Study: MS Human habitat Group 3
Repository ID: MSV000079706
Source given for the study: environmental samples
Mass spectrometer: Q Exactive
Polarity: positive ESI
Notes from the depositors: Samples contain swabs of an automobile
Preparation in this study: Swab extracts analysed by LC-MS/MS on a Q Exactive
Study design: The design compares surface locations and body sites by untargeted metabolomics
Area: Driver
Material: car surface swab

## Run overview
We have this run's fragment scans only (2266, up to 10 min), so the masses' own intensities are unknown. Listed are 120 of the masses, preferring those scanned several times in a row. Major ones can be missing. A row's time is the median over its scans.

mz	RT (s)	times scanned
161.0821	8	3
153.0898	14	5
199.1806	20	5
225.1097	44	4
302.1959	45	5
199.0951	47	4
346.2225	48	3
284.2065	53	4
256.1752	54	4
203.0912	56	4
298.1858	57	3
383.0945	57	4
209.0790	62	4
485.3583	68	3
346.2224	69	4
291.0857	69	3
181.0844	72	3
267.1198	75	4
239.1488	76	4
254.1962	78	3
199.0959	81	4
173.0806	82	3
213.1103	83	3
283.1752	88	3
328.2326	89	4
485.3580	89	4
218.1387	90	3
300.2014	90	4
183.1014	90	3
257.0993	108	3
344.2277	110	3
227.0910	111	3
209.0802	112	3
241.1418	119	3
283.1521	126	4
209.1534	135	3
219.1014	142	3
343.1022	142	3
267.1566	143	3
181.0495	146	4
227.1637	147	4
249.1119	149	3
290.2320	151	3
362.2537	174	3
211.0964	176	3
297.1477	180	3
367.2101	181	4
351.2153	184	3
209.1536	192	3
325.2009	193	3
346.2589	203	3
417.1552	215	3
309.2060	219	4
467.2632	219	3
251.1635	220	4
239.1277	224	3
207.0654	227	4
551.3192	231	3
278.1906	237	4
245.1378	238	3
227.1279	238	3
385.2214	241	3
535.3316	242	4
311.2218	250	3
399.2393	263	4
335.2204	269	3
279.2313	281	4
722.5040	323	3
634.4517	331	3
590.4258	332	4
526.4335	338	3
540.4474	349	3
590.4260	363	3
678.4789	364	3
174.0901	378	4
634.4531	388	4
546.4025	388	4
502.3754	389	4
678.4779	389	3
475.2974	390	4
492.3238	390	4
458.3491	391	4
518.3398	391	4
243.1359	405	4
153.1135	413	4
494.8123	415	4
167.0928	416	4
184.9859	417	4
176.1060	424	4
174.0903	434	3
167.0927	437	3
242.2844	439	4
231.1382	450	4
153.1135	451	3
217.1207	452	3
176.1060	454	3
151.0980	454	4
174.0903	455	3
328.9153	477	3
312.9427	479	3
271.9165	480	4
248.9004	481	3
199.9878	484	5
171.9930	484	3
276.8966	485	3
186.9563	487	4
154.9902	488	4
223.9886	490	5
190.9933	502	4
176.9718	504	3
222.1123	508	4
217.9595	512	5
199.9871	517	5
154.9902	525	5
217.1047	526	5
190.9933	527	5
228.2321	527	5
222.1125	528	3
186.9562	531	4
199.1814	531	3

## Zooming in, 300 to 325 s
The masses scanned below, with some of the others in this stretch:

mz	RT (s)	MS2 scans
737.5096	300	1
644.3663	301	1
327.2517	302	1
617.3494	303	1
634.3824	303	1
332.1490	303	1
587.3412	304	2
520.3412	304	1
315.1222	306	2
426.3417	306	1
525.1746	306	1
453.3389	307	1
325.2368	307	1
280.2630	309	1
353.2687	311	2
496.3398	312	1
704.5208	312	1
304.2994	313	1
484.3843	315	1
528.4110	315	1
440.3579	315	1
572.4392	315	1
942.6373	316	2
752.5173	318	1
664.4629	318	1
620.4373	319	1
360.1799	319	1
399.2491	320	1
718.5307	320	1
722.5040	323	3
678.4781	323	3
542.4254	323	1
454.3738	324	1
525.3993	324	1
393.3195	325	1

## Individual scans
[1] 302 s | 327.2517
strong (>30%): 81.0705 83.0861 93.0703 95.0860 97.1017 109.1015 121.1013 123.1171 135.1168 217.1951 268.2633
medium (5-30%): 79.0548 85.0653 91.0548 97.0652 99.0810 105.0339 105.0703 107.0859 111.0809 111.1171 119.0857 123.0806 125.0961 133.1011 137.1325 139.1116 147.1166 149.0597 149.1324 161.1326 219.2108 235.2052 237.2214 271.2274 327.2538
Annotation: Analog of MG 18:2; mass difference -28.0313, -C2H4. So [M+H]+ of C19H34O4. Treat the relationship as a lead only.
Fragment ions: 327.2538 = precursor; 235.2052 = C16H27O+; 217.1951 = C16H25+; 161.1326 = C12H17+; 149.1324 = C11H17+; 147.1166 = C11H15+; 139.1116 = C9H15O+; 137.1325 = C10H17+; 135.1168 = C10H15+; 123.1171 = C9H15+; 121.1013 = C9H13+; 119.0857 = C9H11+; 111.1171 = C8H15+; 111.0809 = C7H11O+; 109.1015 = C8H13+; 107.0859 = C8H11+; 105.0703 = C8H9+; 99.0810 = C6H11O+; 97.1017 = C7H13+; 97.0652 = C6H9O+; 95.0860 = C7H11+; 93.0703 = C7H9+; 91.0548 = C7H7+; 83.0861 = C6H11+; 81.0705 = C6H9+; 79.0548 = C6H7+

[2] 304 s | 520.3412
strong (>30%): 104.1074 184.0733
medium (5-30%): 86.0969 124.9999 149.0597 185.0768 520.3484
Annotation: Fragments are those of a lysophosphatidylcholine. Mass fits LPC 18:2, C26H50NO7P, as [M+H]+.
Fragment ions: 184.0733 = C5H15NO4P+; 149.0597 = C9H9O2+; 124.9999 = C2H6O4P+; 104.1074 = C5H14NO+; 86.0969 = C5H12N+

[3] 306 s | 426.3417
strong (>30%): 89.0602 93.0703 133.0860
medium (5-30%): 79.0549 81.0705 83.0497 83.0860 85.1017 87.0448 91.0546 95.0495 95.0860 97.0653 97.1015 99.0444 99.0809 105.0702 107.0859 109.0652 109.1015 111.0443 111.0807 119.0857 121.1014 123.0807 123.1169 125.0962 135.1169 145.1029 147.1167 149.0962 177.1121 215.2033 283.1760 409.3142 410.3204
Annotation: Ion C21H48NO7+, likely [M+NH4]+ of C21H44O7; structure open.
Ranked candidates for C21H44O7 [M+NH4]+: CCCCCCCCCOCCOCCOCCOCCOCCOCCO 49%; not listed 51%
Fragment ions: 283.1760 = C12H27O7+; 177.1121 = C8H17O4+; 149.0962 = C10H13O+; 147.1167 = C11H15+; 135.1169 = C10H15+; 123.1169 = C9H15+; 121.1014 = C9H13+; 119.0857 = C9H11+; 111.0807 = C7H11O+; 111.0443 = C6H7O2+; 109.1015 = C8H13+; 109.0652 = C7H9O+; 107.0859 = C8H11+; 105.0702 = C8H9+; 99.0809 = C6H11O+; 99.0444 = C5H7O2+; 97.1015 = C7H13+; 97.0653 = C6H9O+; 95.0860 = C7H11+; 95.0495 = C6H7O+; 93.0703 = C7H9+; 91.0546 = C7H7+; 89.0602 = C4H9O2+; 87.0448 = C4H7O2+; 85.1017 = C6H13+; 83.0860 = C6H11+; 83.0497 = C5H7O+; 81.0705 = C6H9+; 79.0549 = C6H7+

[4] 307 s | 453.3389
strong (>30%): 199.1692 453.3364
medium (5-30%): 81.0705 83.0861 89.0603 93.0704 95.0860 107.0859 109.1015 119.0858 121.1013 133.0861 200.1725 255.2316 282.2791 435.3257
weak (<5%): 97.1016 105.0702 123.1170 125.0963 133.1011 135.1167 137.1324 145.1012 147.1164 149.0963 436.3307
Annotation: The ion is C30H45O3+.
Fragment ions: 453.3364 = precursor; 435.3257 = C30H43O2+; 255.2316 = C16H31O2+; 199.1692 = C12H23O2+; 121.1013 = C9H13+; 119.0858 = C9H11+; 109.1015 = C8H13+; 107.0859 = C8H11+; 95.0860 = C7H11+; 93.0704 = C7H9+; 83.0861 = C6H11+; 81.0705 = C6H9+

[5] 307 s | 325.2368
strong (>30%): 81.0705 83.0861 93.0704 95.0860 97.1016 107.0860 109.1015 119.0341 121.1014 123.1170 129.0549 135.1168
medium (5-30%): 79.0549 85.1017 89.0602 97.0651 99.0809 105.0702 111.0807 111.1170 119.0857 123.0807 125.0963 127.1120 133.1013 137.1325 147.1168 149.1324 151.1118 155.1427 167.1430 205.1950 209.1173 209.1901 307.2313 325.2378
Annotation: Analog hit: FA 18:2;O | [M+H]+ | delta +27.9949 | +CO. Formula C19H32O4, [M+H]+. Treat the relationship as a lead only.
Fragment ions: 325.2378 = precursor; 151.1118 = C10H15O+; 149.1324 = C11H17+; 147.1168 = C11H15+; 137.1325 = C10H17+; 135.1168 = C10H15+; 123.1170 = C9H15+; 121.1014 = C9H13+; 119.0857 = C9H11+; 111.1170 = C8H15+; 111.0807 = C7H11O+; 109.1015 = C8H13+; 107.0860 = C8H11+; 105.0702 = C8H9+; 99.0809 = C6H11O+; 97.1016 = C7H13+; 97.0651 = C6H9O+; 95.0860 = C7H11+; 93.0704 = C7H9+; 85.1017 = C6H13+; 83.0861 = C6H11+; 81.0705 = C6H9+; 79.0549 = C6H7+

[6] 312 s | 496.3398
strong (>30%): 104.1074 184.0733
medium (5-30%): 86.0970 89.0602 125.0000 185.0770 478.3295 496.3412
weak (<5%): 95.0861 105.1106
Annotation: Fragments are those of a lysophosphatidylcholine. Mass fits LPC 16:0, C24H50NO7P, as [M+H]+.
Fragment ions: 496.3412 = precursor; 478.3295 = C24H49NO6P+; 184.0733 = C5H15NO4P+; 125.0000 = C2H6O4P+; 104.1074 = C5H14NO+; 86.0970 = C5H12N+

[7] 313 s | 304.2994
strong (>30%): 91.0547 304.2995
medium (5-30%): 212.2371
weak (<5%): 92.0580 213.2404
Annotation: [M]+ of C21H38N: Benzododecinium, CCCCCCCCCCCC[N+](C)(C)Cc1ccccc1, or an isomer much like it. Likely class: Benzene and substituted derivatives.
Fragment ions: 304.2995 = precursor; 212.2371 = C14H30N+; 91.0547 = C7H7+

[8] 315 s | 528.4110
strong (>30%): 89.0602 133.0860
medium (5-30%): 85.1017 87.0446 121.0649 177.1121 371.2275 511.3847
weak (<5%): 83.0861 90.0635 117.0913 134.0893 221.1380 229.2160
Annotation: Ion C26H58NO9+, likely [M+NH4]+ of C26H54O9; structure open. Likely class: Organooxygen compounds.
Ranked candidates for C26H54O9 [M+NH4]+: CCCCCCCCCCOCCOCCOCCOCCOCCOCCOCCOCCO 46%; CC(C)CCCCCCCOCCOCCOCCOCCOCCOCCOCCOCCO 5%; not listed 49%
Fragment ions: 511.3847 = C26H55O9+; 371.2275 = C16H35O9+; 177.1121 = C8H17O4+; 121.0649 = C8H9O+; 117.0913 = C6H13O2+; 89.0602 = C4H9O2+; 87.0446 = C4H7O2+; 85.1017 = C6H13+

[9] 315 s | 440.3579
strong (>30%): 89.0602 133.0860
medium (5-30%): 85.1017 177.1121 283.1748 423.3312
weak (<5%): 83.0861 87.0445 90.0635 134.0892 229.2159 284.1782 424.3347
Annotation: Ion C22H50NO7+, likely [M+NH4]+ of C22H46O7; structure open.
Ranked candidates for C22H46O7 [M+NH4]+: CCCCCCCCCCOCCOCCOCCOCCOCCOCCO 45%; CC(C)CCCCCCCOCCOCCOCCOCCOCCOCCO 6%; not listed 49%
Fragment ions: 423.3312 = C22H47O7+; 283.1748 = C12H27O7+; 229.2159 = C14H29O2+; 177.1121 = C8H17O4+; 89.0602 = C4H9O2+; 85.1017 = C6H13+

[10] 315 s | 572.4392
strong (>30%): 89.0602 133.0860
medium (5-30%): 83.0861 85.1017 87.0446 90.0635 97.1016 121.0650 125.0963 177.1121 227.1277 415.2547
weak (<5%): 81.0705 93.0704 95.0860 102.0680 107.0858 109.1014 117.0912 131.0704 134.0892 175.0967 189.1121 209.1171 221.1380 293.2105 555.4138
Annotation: Ion C28H62NO10+, likely [M+NH4]+ of C28H58O10; structure open. Likely class: Organooxygen compounds.
Ranked candidates for C28H58O10 [M+NH4]+: CCCCCCCCCCOCCOCCOCCOCCOCCOCCOCCOCCOCCO 46%; CC(C)CCCCCCCOCCOCCOCCOCCOCCOCCOCCOCCOCCO 5%; not listed 49%
Fragment ions: 415.2547 = C18H39O10+; 227.1277 = C12H19O4+; 189.1121 = C9H17O4+; 177.1121 = C8H17O4+; 121.0650 = C8H9O+; 117.0912 = C6H13O2+; 109.1014 = C8H13+; 97.1016 = C7H13+; 93.0704 = C7H9+; 89.0602 = C4H9O2+; 87.0446 = C4H7O2+; 85.1017 = C6H13+; 83.0861 = C6H11+; 81.0705 = C6H9+

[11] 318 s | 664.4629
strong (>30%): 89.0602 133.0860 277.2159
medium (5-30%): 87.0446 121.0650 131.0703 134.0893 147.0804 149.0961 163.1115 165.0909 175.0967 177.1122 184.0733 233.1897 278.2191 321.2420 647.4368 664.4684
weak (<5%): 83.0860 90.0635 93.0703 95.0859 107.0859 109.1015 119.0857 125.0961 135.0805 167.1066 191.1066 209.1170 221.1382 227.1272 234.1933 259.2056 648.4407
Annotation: Ion C34H66NO11+, likely [M+NH4]+ of C34H62O11; structure open.
Ranked candidates for C34H62O11 [M+NH4]+: Oxtoxynol-10, CC(C)(C)CC(C)(C)c1ccc(OCCOCCOCCOCCOCCOCCOCCOCCOCCOCCO)cc1 48%; CCCCCCCCc1ccc(OCCOCCOCCOCCOCCOCCOCCOCCOCCOCCO)cc1 10%; not listed 42%
Fragment ions: 664.4684 = precursor; 647.4368 = C34H63O11+; 321.2420 = C20H33O3+; 277.2159 = C18H29O2+; 233.1897 = C16H25O+; 227.1272 = C12H19O4+; 209.1170 = C12H17O3+; 191.1066 = C12H15O2+; 177.1122 = C8H17O4+; 175.0967 = C8H15O4+; 165.0909 = C10H13O2+; 163.1115 = C11H15O+; 149.0961 = C10H13O+; 147.0804 = C10H11O+; 131.0703 = C6H11O3+; 121.0650 = C8H9O+; 107.0859 = C8H11+; 89.0602 = C4H9O2+; 87.0446 = C4H7O2+

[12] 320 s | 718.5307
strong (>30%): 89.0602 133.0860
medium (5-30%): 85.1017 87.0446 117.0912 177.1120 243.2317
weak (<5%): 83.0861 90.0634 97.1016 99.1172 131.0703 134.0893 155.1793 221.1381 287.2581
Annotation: Ion C35H76NO13+, likely [M+NH4]+ of C35H72O13; structure open. Likely class: Organooxygen compounds.
Ranked candidates for C35H72O13 [M+NH4]+: CCCCCCCCCCCOCCOCCOCCOCCOCCOCCOCCOCCOCCOCCOCCOCCO 48%; not listed 52%
Fragment ions: 287.2581 = C17H35O3+; 243.2317 = C15H31O2+; 177.1120 = C8H17O4+; 117.0912 = C6H13O2+; 89.0602 = C4H9O2+; 87.0446 = C4H7O2+; 85.1017 = C6H13+; 83.0861 = C6H11+

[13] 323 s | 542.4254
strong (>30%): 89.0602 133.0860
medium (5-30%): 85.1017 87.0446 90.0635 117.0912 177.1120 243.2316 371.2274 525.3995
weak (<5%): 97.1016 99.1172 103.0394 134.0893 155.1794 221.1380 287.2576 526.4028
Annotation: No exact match. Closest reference: Polidocanol, CCCCCCCCCCCCOCCOCCOCCOCCOCCOCCOCCOCCOCCO ([M+NH4]+ 600.4681), shifted by -58.0419 (-C3H6O). That gives C27H56O9 ([M+NH4]+). The formula is firmer than the structure.
Fragment ions: 525.3995 = C27H57O9+; 371.2274 = C16H35O9+; 243.2316 = C15H31O2+; 221.1380 = C10H21O5+; 177.1120 = C8H17O4+; 155.1794 = C11H23+; 117.0912 = C6H13O2+; 99.1172 = C7H15+; 97.1016 = C7H13+; 89.0602 = C4H9O2+; 87.0446 = C4H7O2+; 85.1017 = C6H13+

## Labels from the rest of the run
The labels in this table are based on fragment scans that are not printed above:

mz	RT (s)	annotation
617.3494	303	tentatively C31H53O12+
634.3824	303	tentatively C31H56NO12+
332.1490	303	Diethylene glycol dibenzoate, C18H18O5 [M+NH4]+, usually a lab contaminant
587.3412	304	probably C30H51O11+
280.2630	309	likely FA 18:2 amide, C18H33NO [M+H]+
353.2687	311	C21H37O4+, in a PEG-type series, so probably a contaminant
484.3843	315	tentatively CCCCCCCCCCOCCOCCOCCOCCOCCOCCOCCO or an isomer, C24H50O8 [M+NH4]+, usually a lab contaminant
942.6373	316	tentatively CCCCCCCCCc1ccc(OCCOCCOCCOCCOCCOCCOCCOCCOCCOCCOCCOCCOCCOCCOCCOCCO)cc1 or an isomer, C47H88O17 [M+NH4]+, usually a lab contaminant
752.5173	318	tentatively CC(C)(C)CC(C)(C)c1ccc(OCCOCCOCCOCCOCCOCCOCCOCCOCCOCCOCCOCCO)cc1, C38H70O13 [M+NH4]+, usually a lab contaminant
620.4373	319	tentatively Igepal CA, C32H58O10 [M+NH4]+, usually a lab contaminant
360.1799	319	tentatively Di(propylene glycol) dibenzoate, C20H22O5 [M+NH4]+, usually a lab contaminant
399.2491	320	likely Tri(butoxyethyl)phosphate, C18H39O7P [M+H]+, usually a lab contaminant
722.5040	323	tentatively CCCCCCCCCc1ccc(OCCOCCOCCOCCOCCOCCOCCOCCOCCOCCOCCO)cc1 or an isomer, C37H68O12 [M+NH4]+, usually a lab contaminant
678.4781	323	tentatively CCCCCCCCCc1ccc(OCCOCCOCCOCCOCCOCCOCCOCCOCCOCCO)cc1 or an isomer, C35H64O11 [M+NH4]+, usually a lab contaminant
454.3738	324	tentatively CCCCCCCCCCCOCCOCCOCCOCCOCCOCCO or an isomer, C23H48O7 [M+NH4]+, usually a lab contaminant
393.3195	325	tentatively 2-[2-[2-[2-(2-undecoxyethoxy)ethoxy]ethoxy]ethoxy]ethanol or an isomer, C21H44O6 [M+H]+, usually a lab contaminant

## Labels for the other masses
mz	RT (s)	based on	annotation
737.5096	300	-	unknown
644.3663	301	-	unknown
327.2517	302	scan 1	probably C19H34O4 [M+H]+
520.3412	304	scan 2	LPC 18:2, C26H50NO7P [M+H]+
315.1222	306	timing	probably [M+H]+ of the molecule that gives 332.1490 (Diethylene glycol dibenzoate), usually a lab contaminant
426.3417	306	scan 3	probably C21H44O7 [M+NH4]+
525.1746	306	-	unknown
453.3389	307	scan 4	C30H45O3+
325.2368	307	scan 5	probably C19H32O4 [M+H]+
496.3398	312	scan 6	LPC 16:0, C24H50NO7P [M+H]+
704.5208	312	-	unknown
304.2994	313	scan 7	Benzododecinium or an isomer, C21H38N [M]+, usually a lab contaminant
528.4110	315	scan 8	probably C26H54O9 [M+NH4]+, in a PEG-type series, so probably a contaminant
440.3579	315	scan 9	probably C22H46O7 [M+NH4]+, in a PEG-type series, so probably a contaminant
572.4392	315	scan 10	probably C28H58O10 [M+NH4]+, in a PEG-type series, so probably a contaminant
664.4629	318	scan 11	probably C34H62O11 [M+NH4]+, in a PEG-type series, so probably a contaminant
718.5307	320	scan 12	probably C35H72O13 [M+NH4]+, in a PEG-type series, so probably a contaminant
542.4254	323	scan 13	probably C27H56O9 [M+NH4]+, in a PEG-type series, so probably a contaminant
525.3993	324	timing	probably [M+H]+ of the molecule that gives 542.4254 (C27H56O9), in a PEG-type series, so probably a contaminant

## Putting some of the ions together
- At 303 s, 2 masses probably come from one molecule, Diethylene glycol dibenzoate (C18H18O5), usually a lab contaminant: 332.1490 [M+NH4]+ and 315.1222 [M+H]+.
- At 323 s, 2 masses probably come from one molecule, C27H56O9, in a PEG-type series, so probably a contaminant: 542.4254 [M+NH4]+ and 525.3993 [M+H]+.